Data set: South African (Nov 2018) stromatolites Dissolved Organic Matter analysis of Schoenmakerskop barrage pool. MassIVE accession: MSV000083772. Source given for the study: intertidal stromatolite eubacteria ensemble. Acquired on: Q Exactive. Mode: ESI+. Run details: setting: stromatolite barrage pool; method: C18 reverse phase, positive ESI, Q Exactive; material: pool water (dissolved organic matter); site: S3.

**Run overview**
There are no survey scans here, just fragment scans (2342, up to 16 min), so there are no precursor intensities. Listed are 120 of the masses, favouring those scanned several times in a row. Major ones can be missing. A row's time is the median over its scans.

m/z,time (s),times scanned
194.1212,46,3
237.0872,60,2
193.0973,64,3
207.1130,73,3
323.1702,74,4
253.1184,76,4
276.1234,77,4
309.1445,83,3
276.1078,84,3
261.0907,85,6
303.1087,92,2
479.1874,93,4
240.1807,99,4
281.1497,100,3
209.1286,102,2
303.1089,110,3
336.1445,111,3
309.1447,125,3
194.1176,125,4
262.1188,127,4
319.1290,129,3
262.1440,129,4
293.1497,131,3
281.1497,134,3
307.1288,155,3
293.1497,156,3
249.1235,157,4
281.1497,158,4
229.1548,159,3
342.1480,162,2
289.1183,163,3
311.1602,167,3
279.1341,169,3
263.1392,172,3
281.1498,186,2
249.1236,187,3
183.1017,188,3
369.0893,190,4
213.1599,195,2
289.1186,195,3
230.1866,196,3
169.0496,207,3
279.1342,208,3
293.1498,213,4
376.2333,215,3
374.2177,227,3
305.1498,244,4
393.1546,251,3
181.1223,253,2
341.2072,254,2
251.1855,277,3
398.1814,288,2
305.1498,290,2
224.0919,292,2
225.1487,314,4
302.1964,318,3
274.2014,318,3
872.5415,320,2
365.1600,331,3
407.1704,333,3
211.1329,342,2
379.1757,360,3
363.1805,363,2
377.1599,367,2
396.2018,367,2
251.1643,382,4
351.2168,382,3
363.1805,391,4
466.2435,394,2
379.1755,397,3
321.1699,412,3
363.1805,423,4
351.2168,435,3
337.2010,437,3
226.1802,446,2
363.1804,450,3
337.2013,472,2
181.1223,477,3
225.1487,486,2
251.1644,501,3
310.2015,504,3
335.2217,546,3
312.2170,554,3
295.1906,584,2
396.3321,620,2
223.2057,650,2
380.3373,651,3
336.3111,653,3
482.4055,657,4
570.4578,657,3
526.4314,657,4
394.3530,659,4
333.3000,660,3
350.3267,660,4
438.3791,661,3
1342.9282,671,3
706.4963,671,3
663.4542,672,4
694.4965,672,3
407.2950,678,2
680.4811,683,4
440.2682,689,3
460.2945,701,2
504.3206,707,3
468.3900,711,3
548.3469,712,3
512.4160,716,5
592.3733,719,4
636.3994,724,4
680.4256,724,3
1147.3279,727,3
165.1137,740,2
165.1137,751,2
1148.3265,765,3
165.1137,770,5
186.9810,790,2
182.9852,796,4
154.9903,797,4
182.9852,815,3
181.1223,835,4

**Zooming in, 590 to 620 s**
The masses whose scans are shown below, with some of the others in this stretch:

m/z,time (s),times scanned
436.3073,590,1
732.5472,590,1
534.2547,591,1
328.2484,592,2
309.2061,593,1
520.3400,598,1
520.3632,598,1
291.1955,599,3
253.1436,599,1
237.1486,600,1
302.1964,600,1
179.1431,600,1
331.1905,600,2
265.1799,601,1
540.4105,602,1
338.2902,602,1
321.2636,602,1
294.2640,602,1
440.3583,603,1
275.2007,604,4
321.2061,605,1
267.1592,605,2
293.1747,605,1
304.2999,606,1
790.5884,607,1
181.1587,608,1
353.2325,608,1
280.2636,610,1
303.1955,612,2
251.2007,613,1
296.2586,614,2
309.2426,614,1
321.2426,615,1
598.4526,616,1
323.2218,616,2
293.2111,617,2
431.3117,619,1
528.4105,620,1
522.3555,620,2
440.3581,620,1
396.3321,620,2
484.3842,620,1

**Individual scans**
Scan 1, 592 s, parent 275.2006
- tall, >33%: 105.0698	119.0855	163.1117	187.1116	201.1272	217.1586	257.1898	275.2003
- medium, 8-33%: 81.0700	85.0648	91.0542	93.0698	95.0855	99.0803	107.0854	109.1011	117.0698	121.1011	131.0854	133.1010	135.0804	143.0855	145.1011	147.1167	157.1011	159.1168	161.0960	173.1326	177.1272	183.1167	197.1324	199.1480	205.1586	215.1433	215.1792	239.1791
The ion is C18H27O2+.
Fragment ions: 81.0700: C6H9+; 85.0648: C5H9O+; 91.0542: C7H7+; 93.0698: C7H9+; 95.0855: C7H11+; 99.0803: C6H11O+; 105.0698: C8H9+; 107.0854: C8H11+; 109.1011: C8H13+; 117.0698: C9H9+; 119.0855: C9H11+; 131.0854: C10H11+; 135.0804: C9H11O+; 143.0855: C11H11+; 145.1011: C11H13+; 147.1167: C11H15+; 157.1011: C12H13+; 159.1168: C12H15+; 161.0960: C11H13O+; 163.1117: C11H15O+; 173.1326: C13H17+; 177.1272: C12H17O+ (C6H10O lost); 187.1116: C13H15O+ (C5H12O lost); 197.1324: C15H17+; 199.1480: C15H19+ (C3H8O2 lost); 201.1272: C14H17O+ (C4H10O lost); 205.1586: C14H21O+ (C4H6O lost); 215.1433: C15H19O+ (C3H8O lost); 215.1792: C16H23+ (C2H4O2 lost); 217.1586: C15H21O+ (C3H6O lost); 239.1791: C18H23+ (2 H2O lost); 257.1898: C18H25O+ (H2O lost); 275.2003: precursor

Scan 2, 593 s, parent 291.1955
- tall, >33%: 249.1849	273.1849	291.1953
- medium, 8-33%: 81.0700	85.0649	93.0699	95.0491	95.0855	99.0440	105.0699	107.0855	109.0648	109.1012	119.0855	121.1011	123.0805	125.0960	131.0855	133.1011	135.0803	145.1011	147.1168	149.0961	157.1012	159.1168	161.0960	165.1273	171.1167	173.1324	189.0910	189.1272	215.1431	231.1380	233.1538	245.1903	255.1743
The ion is C18H27O3+.
Fragment ions: 81.0700: C6H9+; 85.0649: C5H9O+; 93.0699: C7H9+; 95.0491: C6H7O+; 95.0855: C7H11+; 99.0440: C5H7O2+; 105.0699: C8H9+; 107.0855: C8H11+; 109.0648: C7H9O+; 109.1012: C8H13+; 119.0855: C9H11+; 123.0805: C8H11O+; 125.0960: C8H13O+; 131.0855: C10H11+; 135.0803: C9H11O+; 145.1011: C11H13+; 147.1168: C11H15+; 149.0961: C10H13O+; 157.1012: C12H13+; 159.1168: C12H15+; 161.0960: C11H13O+; 165.1273: C11H17O+; 171.1167: C13H15+; 173.1324: C13H17+; 189.0910: C12H13O2+; 189.1272: C13H17O+; 215.1431: C15H19O+ (C3H8O2 lost); 231.1380: C15H19O2+ (C3H8O lost); 233.1538: C15H21O2+ (C3H6O lost); 245.1903: C17H25O+ (CH2O2 lost); 249.1849: C16H25O2+ (C2H2O lost); 255.1743: C18H23O+ (2 H2O lost); 273.1849: C18H25O2+ (H2O lost); 291.1953: precursor

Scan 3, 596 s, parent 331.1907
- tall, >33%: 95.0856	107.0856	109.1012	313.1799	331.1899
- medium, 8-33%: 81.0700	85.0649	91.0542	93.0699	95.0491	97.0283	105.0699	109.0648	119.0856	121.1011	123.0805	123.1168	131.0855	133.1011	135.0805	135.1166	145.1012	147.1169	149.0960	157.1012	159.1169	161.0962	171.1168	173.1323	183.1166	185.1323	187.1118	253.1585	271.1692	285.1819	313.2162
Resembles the [M+H]+ spectrum of 7-ethenyl-1,4a,7-trimethyl-6-oxo-2,3,4,8,8a,9,10,10a-octahydrophenanthrene-1-carboxylic acid (C=CC1(C)CC2CCC3C(C)(C(=O)O)CCCC3(C)C2=CC1=O, m/z 317.2111); the precursor differs by +O -H2. Formula C20H26O4, [M+H]+. The scaffold is a hypothesis.
Fragment ions: 81.0700: C6H9+; 91.0542: C7H7+; 93.0699: C7H9+; 95.0491: C6H7O+; 95.0856: C7H11+; 105.0699: C8H9+; 107.0856: C8H11+; 109.0648: C7H9O+; 109.1012: C8H13+; 119.0856: C9H11+; 123.0805: C8H11O+; 123.1168: C9H15+; 131.0855: C10H11+; 135.0805: C9H11O+; 135.1166: C10H15+; 145.1012: C11H13+; 147.1169: C11H15+; 149.0960: C10H13O+; 157.1012: C12H13+; 159.1169: C12H15+; 161.0962: C11H13O+; 171.1168: C13H15+; 173.1323: C13H17+; 183.1166: C14H15+; 187.1118: C13H15O+; 331.1899: precursor

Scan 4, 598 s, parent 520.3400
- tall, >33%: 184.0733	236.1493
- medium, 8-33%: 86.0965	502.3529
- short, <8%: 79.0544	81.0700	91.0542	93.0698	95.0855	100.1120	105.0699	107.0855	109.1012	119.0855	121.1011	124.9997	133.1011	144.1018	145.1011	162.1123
C26H51NO7P+; most likely C26H50NO7P as [M+H]+. No structure assigned. Likely class: Glycerophospholipids.
Fragment ions: 86.0965: C5H12N+; 124.9997: C2H6O4P+; 144.1018: C7H14NO2+; 184.0733: C5H15NO4P+

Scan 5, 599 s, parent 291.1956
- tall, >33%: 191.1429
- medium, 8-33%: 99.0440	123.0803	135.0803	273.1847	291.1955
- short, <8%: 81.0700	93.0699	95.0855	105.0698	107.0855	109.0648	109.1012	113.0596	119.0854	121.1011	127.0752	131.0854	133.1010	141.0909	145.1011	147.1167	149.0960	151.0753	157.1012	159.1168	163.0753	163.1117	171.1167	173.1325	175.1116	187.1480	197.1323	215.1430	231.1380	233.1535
The ion is C18H27O3+.
Fragment ions: 95.0855: C7H11+; 99.0440: C5H7O2+; 107.0855: C8H11+; 109.0648: C7H9O+; 123.0803: C8H11O+; 135.0803: C9H11O+; 141.0909: C8H13O2+; 145.1011: C11H13+; 151.0753: C9H11O2+; 163.1117: C11H15O+; 191.1429: C13H19O+; 215.1430: C15H19O+ (C3H8O2 lost); 233.1535: C15H21O2+ (C3H6O lost); 273.1847: C18H25O2+ (H2O lost); 291.1955: precursor

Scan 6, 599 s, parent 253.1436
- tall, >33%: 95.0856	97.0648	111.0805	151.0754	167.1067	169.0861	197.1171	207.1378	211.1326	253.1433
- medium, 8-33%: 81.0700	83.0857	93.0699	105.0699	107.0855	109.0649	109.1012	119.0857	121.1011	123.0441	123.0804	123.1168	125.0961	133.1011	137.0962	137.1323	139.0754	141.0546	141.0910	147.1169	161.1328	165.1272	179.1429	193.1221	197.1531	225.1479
The ion is C14H21O4+.
Fragment ions: 81.0700: C6H9+; 83.0857: C6H11+; 93.0699: C7H9+; 95.0856: C7H11+; 97.0648: C6H9O+; 105.0699: C8H9+; 107.0855: C8H11+; 109.0649: C7H9O+; 109.1012: C8H13+; 111.0805: C7H11O+; 119.0857: C9H11+; 123.0441: C7H7O2+; 123.0804: C8H11O+; 123.1168: C9H15+; 125.0961: C8H13O+; 137.0962: C9H13O+; 137.1323: C10H17+; 139.0754: C8H11O2+; 141.0546: C7H9O3+; 141.0910: C8H13O2+; 147.1169: C11H15+; 151.0754: C9H11O2+; 161.1328: C12H17+ (C2H4O4 lost); 165.1272: C11H17O+ (C3H4O3 lost); 167.1067: C10H15O2+ (C4H6O2 lost); 169.0861: C9H13O3+ (C5H8O lost); 179.1429: C12H19O+ (C2H2O3 lost); 193.1221: C12H17O2+ (C2H4O2 lost); 197.1171: C11H17O3+ (C3H4O lost); 197.1531: C12H21O2+ (C2O2 lost); 207.1378: C13H19O2+ (CH2O2 lost); 211.1326: C12H19O3+ (C2H2O lost); 225.1479: C13H21O3+ (CO lost); 253.1433: precursor

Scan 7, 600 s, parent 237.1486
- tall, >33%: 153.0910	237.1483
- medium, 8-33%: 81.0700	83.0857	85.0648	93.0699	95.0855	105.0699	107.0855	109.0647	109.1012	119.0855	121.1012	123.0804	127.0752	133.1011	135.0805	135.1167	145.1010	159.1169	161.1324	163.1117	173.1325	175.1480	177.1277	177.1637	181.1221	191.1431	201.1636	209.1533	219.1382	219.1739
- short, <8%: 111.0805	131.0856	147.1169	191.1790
C14H21O3+; most likely C14H20O3 as [M+H]+. No structure assigned.
Fragment ions: 81.0700: C6H9+; 83.0857: C6H11+; 85.0648: C5H9O+; 93.0699: C7H9+; 95.0855: C7H11+; 105.0699: C8H9+; 107.0855: C8H11+; 109.0647: C7H9O+; 109.1012: C8H13+; 111.0805: C7H11O+; 119.0855: C9H11+; 123.0804: C8H11O+; 127.0752: C7H11O2+; 131.0856: C10H11+; 135.0805: C9H11O+; 135.1167: C10H15+; 145.1010: C11H13+ (C3H8O3 lost); 147.1169: C11H15+ (C3H6O3 lost); 153.0910: C9H13O2+ (C5H8O lost); 159.1169: C12H15+ (C2H6O3 lost); 161.1324: C12H17+ (C2H4O3 lost); 163.1117: C11H15O+ (C3H6O2 lost); 173.1325: C13H17+ (CH2O2 + H2O lost); 175.1480: C13H19+ (CH2O3 lost); 177.1277: C12H17O+ (C2H4O2 lost); 181.1221: C11H17O2+ (C3H4O lost); 191.1431: C13H19O+ (CH2O2 lost); 209.1533: C13H21O2+ (CO lost); 219.1382: C14H19O2+ (H2O lost); 237.1483: precursor

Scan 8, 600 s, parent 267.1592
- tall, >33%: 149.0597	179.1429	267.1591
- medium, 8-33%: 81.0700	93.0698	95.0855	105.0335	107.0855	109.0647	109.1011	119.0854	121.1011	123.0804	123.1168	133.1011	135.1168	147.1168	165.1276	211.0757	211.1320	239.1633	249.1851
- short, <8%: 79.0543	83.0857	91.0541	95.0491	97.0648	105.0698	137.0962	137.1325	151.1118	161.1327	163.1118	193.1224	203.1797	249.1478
The ion is C15H23O4+.
Fragment ions: 79.0543: C6H7+; 81.0700: C6H9+; 83.0857: C6H11+; 91.0541: C7H7+; 93.0698: C7H9+; 95.0491: C6H7O+; 95.0855: C7H11+; 97.0648: C6H9O+; 105.0335: C7H5O+; 105.0698: C8H9+; 107.0855: C8H11+; 109.0647: C7H9O+; 109.1011: C8H13+; 119.0854: C9H11+; 123.0804: C8H11O+; 123.1168: C9H15+; 135.1168: C10H15+; 137.0962: C9H13O+; 137.1325: C10H17+; 147.1168: C11H15+; 149.0597: C9H9O2+; 151.1118: C10H15O+; 161.1327: C12H17+; 163.1118: C11H15O+; 165.1276: C11H17O+; 179.1429: C12H19O+ (C3H4O3 lost); 193.1224: C12H17O2+ (C3H6O2 lost); 211.1320: C12H19O3+ (C3H4O lost); 239.1633: C14H23O3+ (CO lost); 249.1478: C15H21O3+ (H2O lost); 267.1591: precursor

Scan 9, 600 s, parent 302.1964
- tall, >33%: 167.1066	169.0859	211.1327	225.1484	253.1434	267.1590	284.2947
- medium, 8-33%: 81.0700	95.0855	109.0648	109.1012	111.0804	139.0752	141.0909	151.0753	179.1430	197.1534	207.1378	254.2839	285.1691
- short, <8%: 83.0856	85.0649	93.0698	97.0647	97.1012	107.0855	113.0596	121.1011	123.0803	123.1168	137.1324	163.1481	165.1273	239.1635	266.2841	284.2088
C15H28NO5+; most likely C15H24O5 as [M+NH4]+. No structure assigned.
Fragment ions: 81.0700: C6H9+; 83.0856: C6H11+; 93.0698: C7H9+; 95.0855: C7H11+; 97.0647: C6H9O+; 97.1012: C7H13+; 107.0855: C8H11+; 109.0648: C7H9O+; 109.1012: C8H13+; 111.0804: C7H11O+; 113.0596: C6H9O2+; 123.0803: C8H11O+; 123.1168: C9H15+; 137.1324: C10H17+; 139.0752: C8H11O2+; 141.0909: C8H13O2+; 151.0753: C9H11O2+; 163.1481: C12H19+; 165.1273: C11H17O+; 167.1066: C10H15O2+; 169.0859: C9H13O3+; 179.1430: C12H19O+; 197.1534: C12H21O2+; 207.1378: C13H19O2+; 211.1327: C12H19O3+ (C3H9NO2 lost); 225.1484: C13H21O3+ (C2H7NO2 lost); 253.1434: C14H21O4+; 267.1590: C15H23O4+ (H2O + NH3 lost); 285.1691: C15H25O5+ (NH3 lost)

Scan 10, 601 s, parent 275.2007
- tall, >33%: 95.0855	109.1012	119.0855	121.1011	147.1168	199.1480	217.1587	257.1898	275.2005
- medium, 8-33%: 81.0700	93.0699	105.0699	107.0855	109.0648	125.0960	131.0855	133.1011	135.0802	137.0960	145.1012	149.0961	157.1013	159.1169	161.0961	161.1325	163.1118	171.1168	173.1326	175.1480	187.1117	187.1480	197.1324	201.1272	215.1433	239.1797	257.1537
The ion is C18H27O2+.
Fragment ions: 81.0700: C6H9+; 93.0699: C7H9+; 95.0855: C7H11+; 105.0699: C8H9+; 107.0855: C8H11+; 109.0648: C7H9O+; 109.1012: C8H13+; 119.0855: C9H11+; 125.0960: C8H13O+; 131.0855: C10H11+; 135.0802: C9H11O+; 137.0960: C9H13O+; 145.1012: C11H13+; 147.1168: C11H15+; 149.0961: C10H13O+; 157.1013: C12H13+; 159.1169: C12H15+; 161.0961: C11H13O+; 161.1325: C12H17+; 163.1118: C11H15O+; 171.1168: C13H15+; 173.1326: C13H17+; 175.1480: C13H19+; 187.1117: C13H15O+ (C5H12O lost); 187.1480: C14H19+ (C4H8O2 lost); 197.1324: C15H17+; 199.1480: C15H19+ (C3H8O2 lost); 201.1272: C14H17O+ (C4H10O lost); 215.1433: C15H19O+ (C3H8O lost); 217.1587: C15H21O+ (C3H6O lost); 239.1797: C18H23+ (2 H2O lost); 257.1898: C18H25O+ (H2O lost); 275.2005: precursor

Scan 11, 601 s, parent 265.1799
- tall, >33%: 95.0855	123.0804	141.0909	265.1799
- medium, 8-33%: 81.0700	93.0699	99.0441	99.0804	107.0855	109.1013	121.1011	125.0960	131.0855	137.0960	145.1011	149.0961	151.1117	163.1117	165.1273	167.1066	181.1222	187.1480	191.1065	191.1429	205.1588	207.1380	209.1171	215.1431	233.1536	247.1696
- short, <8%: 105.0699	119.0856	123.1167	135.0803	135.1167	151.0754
The ion is C16H25O3+.
Fragment ions: 81.0700: C6H9+; 93.0699: C7H9+; 95.0855: C7H11+; 99.0441: C5H7O2+; 99.0804: C6H11O+; 105.0699: C8H9+; 107.0855: C8H11+; 109.1013: C8H13+; 119.0856: C9H11+; 123.0804: C8H11O+; 123.1167: C9H15+; 125.0960: C8H13O+; 131.0855: C10H11+; 135.0803: C9H11O+; 135.1167: C10H15+; 137.0960: C9H13O+; 141.0909: C8H13O2+; 145.1011: C11H13+; 149.0961: C10H13O+; 151.0754: C9H11O2+; 151.1117: C10H15O+; 163.1117: C11H15O+; 165.1273: C11H17O+; 167.1066: C10H15O2+ (C6H10O lost); 181.1222: C11H17O2+ (C5H8O lost); 187.1480: C14H19+ (C2H6O3 lost); 191.1065: C12H15O2+ (C4H10O lost); 191.1429: C13H19O+ (C3H6O2 lost); 205.1588: C14H21O+ (C2H4O2 lost); 207.1380: C13H19O2+ (C3H6O lost); 209.1171: C12H17O3+ (C4H8 lost); 215.1431: C15H19O+; 233.1536: C15H21O2+ (CH4O lost); 247.1696: C16H23O2+ (H2O lost); 265.1799: precursor

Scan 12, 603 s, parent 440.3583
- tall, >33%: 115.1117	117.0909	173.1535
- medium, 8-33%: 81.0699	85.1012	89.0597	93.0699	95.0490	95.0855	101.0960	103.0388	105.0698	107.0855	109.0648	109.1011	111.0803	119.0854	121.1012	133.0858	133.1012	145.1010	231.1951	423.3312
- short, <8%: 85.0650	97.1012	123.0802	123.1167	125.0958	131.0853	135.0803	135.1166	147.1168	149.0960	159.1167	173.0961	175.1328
C22H50NO7+; most likely C22H46O7 as [M+NH4]+. No structure assigned. Likely class: Organooxygen compounds.
Candidates for C22H46O7 [M+NH4]+, with the chance of each: CCCCOCC(C)OCC(C)OCC(C)OCC(C)OCC(C)OCC(C)O: 24%; CCCCOC(C)COC(C)COC(C)COC(C)COC(C)COC(C)CO: 7%; none of these: 69%
Fragment ions: 81.0699: C6H9+; 85.0650: C5H9O+; 85.1012: C6H13+; 89.0597: C4H9O2+; 93.0699: C7H9+; 95.0490: C6H7O+; 95.0855: C7H11+; 97.1012: C7H13+; 101.0960: C6H13O+; 103.0388: C4H7O3+; 105.0698: C8H9+; 107.0855: C8H11+; 109.0648: C7H9O+; 109.1011: C8H13+; 111.0803: C7H11O+; 115.1117: C7H15O+; 117.0909: C6H13O2+; 119.0854: C9H11+; 123.0802: C8H11O+; 123.1167: C9H15+; 125.0958: C8H13O+; 131.0853: C10H11+; 135.0803: C9H11O+; 135.1166: C10H15+; 145.1010: C11H13+; 147.1168: C11H15+; 149.0960: C10H13O+; 159.1167: C12H15+; 173.0961: C12H13O+; 173.1535: C10H21O2+; 175.1328: C9H19O3+; 231.1951: C13H27O3+; 423.3312: C22H47O7+ (NH3 lost)

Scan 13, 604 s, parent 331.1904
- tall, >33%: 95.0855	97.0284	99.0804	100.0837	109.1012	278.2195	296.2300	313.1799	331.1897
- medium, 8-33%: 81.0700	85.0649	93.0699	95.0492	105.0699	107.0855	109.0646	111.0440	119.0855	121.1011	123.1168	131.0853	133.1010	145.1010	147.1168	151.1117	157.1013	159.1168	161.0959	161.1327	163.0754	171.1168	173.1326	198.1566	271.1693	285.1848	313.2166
The ion is C20H27O4+.
Fragment ions: 81.0700: C6H9+; 85.0649: C5H9O+; 93.0699: C7H9+; 95.0492: C6H7O+; 95.0855: C7H11+; 97.0284: C5H5O2+; 99.0804: C6H11O+; 105.0699: C8H9+; 107.0855: C8H11+; 109.0646: C7H9O+; 109.1012: C8H13+; 111.0440: C6H7O2+; 119.0855: C9H11+; 123.1168: C9H15+; 131.0853: C10H11+; 145.1010: C11H13+; 147.1168: C11H15+; 151.1117: C10H15O+; 157.1013: C12H13+; 159.1168: C12H15+; 161.0959: C11H13O+; 161.1327: C12H17+; 163.0754: C10H11O2+; 171.1168: C13H15+; 173.1326: C13H17+; 271.1693: C18H23O2+ (C2H4O2 lost); 285.1848: C19H25O2+ (CH2O2 lost); 313.1799: C20H25O3+ (H2O lost); 331.1897: precursor

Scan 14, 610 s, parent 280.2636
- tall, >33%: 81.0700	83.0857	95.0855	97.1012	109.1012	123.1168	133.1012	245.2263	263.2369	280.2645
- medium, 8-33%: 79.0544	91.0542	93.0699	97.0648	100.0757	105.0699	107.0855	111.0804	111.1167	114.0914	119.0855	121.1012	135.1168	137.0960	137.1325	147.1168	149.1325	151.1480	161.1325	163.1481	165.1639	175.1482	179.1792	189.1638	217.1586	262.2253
Likely the lipid FA 18:2 amide (C18H33NO, [M+H]+).
Fragment ions: 79.0544: C6H7+; 81.0700: C6H9+; 83.0857: C6H11+; 91.0542: C7H7+; 93.0699: C7H9+; 95.0855: C7H11+; 97.0648: C6H9O+; 97.1012: C7H13+; 100.0757: C5H10NO+; 105.0699: C8H9+; 107.0855: C8H11+; 109.1012: C8H13+; 111.0804: C7H11O+; 111.1167: C8H15+; 114.0914: C6H12NO+; 119.0855: C9H11+; 123.1168: C9H15+; 135.1168: C10H15+; 137.0960: C9H13O+; 137.1325: C10H17+; 147.1168: C11H15+; 149.1325: C11H17+; 151.1480: C11H19+; 163.1481: C12H19+; 165.1639: C12H21+; 179.1792: C13H23+; 245.2263: C18H29+ (H2O + NH3 lost); 263.2369: C18H31O+ (NH3 lost); 280.2645: precursor

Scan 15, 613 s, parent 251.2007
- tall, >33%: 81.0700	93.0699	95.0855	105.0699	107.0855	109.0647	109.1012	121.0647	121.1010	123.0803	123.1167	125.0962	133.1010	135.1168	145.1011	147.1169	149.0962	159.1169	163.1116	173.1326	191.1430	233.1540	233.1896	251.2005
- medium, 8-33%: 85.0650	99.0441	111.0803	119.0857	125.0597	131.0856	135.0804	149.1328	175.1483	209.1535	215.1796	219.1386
The ion is C16H27O2+.
Fragment ions: 81.0700: C6H9+; 85.0650: C5H9O+; 93.0699: C7H9+; 95.0855: C7H11+; 99.0441: C5H7O2+; 105.0699: C8H9+; 107.0855: C8H11+; 109.0647: C7H9O+; 109.1012: C8H13+; 111.0803: C7H11O+; 119.0857: C9H11+; 121.0647: C8H9O+; 123.0803: C8H11O+; 123.1167: C9H15+; 125.0597: C7H9O2+; 125.0962: C8H13O+; 131.0856: C10H11+; 135.0804: C9H11O+; 135.1168: C10H15+; 147.1169: C11H15+; 149.0962: C10H13O+; 149.1328: C11H17+; 163.1116: C11H15O+ (C5H12O lost); 173.1326: C13H17+; 175.1483: C13H19+ (C3H8O2 lost); 191.1430: C13H19O+ (C3H8O lost); 209.1535: C13H21O2+ (C3H6 lost); 215.1796: C16H23+ (2 H2O lost); 233.1896: C16H25O+ (H2O lost); 251.2005: precursor

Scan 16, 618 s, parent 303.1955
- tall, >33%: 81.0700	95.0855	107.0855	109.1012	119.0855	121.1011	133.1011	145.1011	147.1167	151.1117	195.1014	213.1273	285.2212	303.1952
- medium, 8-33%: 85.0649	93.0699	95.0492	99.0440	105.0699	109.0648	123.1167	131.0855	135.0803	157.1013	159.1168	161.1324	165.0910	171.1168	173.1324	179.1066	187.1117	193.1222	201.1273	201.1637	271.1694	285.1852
The ion is C19H27O3+.
Fragment ions: 81.0700: C6H9+; 85.0649: C5H9O+; 93.0699: C7H9+; 95.0492: C6H7O+; 95.0855: C7H11+; 99.0440: C5H7O2+; 105.0699: C8H9+; 107.0855: C8H11+; 109.0648: C7H9O+; 109.1012: C8H13+; 119.0855: C9H11+; 123.1167: C9H15+; 131.0855: C10H11+; 135.0803: C9H11O+; 145.1011: C11H13+; 147.1167: C11H15+; 151.1117: C10H15O+; 157.1013: C12H13+; 159.1168: C12H15+; 161.1324: C12H17+; 165.0910: C10H13O2+; 171.1168: C13H15+; 173.1324: C13H17+; 179.1066: C11H15O2+; 187.1117: C13H15O+; 193.1222: C12H17O2+; 195.1014: C11H15O3+; 201.1273: C14H17O+; 201.1637: C15H21+; 213.1273: C15H17O+ (C4H10O2 lost); 271.1694: C18H23O2+ (CH4O lost); 285.1852: C19H25O2+ (H2O lost); 303.1952: precursor

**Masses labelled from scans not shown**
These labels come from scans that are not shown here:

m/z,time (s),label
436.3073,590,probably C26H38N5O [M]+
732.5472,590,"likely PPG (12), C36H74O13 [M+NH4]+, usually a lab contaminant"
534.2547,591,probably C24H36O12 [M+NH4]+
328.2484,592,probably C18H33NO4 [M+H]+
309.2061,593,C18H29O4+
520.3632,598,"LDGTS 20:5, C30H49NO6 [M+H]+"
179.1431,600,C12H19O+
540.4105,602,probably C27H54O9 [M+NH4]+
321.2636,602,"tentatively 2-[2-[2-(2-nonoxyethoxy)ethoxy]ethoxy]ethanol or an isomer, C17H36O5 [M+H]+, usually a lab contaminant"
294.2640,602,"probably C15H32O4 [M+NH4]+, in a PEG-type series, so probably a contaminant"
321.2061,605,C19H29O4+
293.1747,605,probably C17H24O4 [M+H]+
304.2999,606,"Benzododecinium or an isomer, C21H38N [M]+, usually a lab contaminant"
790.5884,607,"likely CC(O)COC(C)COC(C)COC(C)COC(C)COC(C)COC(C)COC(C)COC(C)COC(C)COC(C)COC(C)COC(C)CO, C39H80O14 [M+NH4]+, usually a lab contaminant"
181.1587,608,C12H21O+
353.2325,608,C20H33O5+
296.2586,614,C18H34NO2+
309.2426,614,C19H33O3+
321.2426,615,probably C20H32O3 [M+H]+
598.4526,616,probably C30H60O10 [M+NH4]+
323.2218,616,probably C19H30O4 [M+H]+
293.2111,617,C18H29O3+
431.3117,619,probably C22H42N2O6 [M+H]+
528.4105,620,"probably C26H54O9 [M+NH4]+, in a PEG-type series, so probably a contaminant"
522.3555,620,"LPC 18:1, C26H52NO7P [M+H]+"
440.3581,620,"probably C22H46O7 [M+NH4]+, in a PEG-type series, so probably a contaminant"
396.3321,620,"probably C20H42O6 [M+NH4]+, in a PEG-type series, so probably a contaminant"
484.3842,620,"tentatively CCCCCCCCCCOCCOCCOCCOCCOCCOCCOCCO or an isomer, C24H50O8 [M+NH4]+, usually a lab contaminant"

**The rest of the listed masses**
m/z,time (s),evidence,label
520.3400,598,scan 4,probably C26H50NO7P [M+H]+
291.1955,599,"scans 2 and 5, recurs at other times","C18H27O3+ (perhaps background, or a peak's tail)"
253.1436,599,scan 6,C14H21O4+
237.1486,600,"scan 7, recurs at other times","probably C14H20O3 [M+H]+ (perhaps background, or a peak's tail)"
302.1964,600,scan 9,probably C15H24O5 [M+NH4]+
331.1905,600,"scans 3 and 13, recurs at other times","probably C20H26O4 [M+H]+ (perhaps background, or a peak's tail)"
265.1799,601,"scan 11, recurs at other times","C16H25O3+ (perhaps background, or a peak's tail)"
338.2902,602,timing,"probably [M+NH4]+ of the molecule that gives 321.2636 (C17H36O5), usually a lab contaminant"
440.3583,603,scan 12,"probably C22H46O7 [M+NH4]+, in a PEG-type series, so probably a contaminant"
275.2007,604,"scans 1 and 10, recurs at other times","C18H27O2+ (perhaps background, or a peak's tail)"
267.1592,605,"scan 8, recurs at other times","C15H23O4+ (perhaps background, or a peak's tail)"
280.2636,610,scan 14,"likely FA 18:2 amide, C18H33NO [M+H]+"
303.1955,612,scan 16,C19H27O3+
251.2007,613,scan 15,C16H27O2+

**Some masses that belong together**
- At 602 s, 2 masses probably come from one molecule, tentatively 2-[2-[2-(2-nonoxyethoxy)ethoxy]ethoxy]ethanol or an isomer (C17H36O5), usually a lab contaminant: 321.2636 [M+H]+ and 338.2902 [M+NH4]+.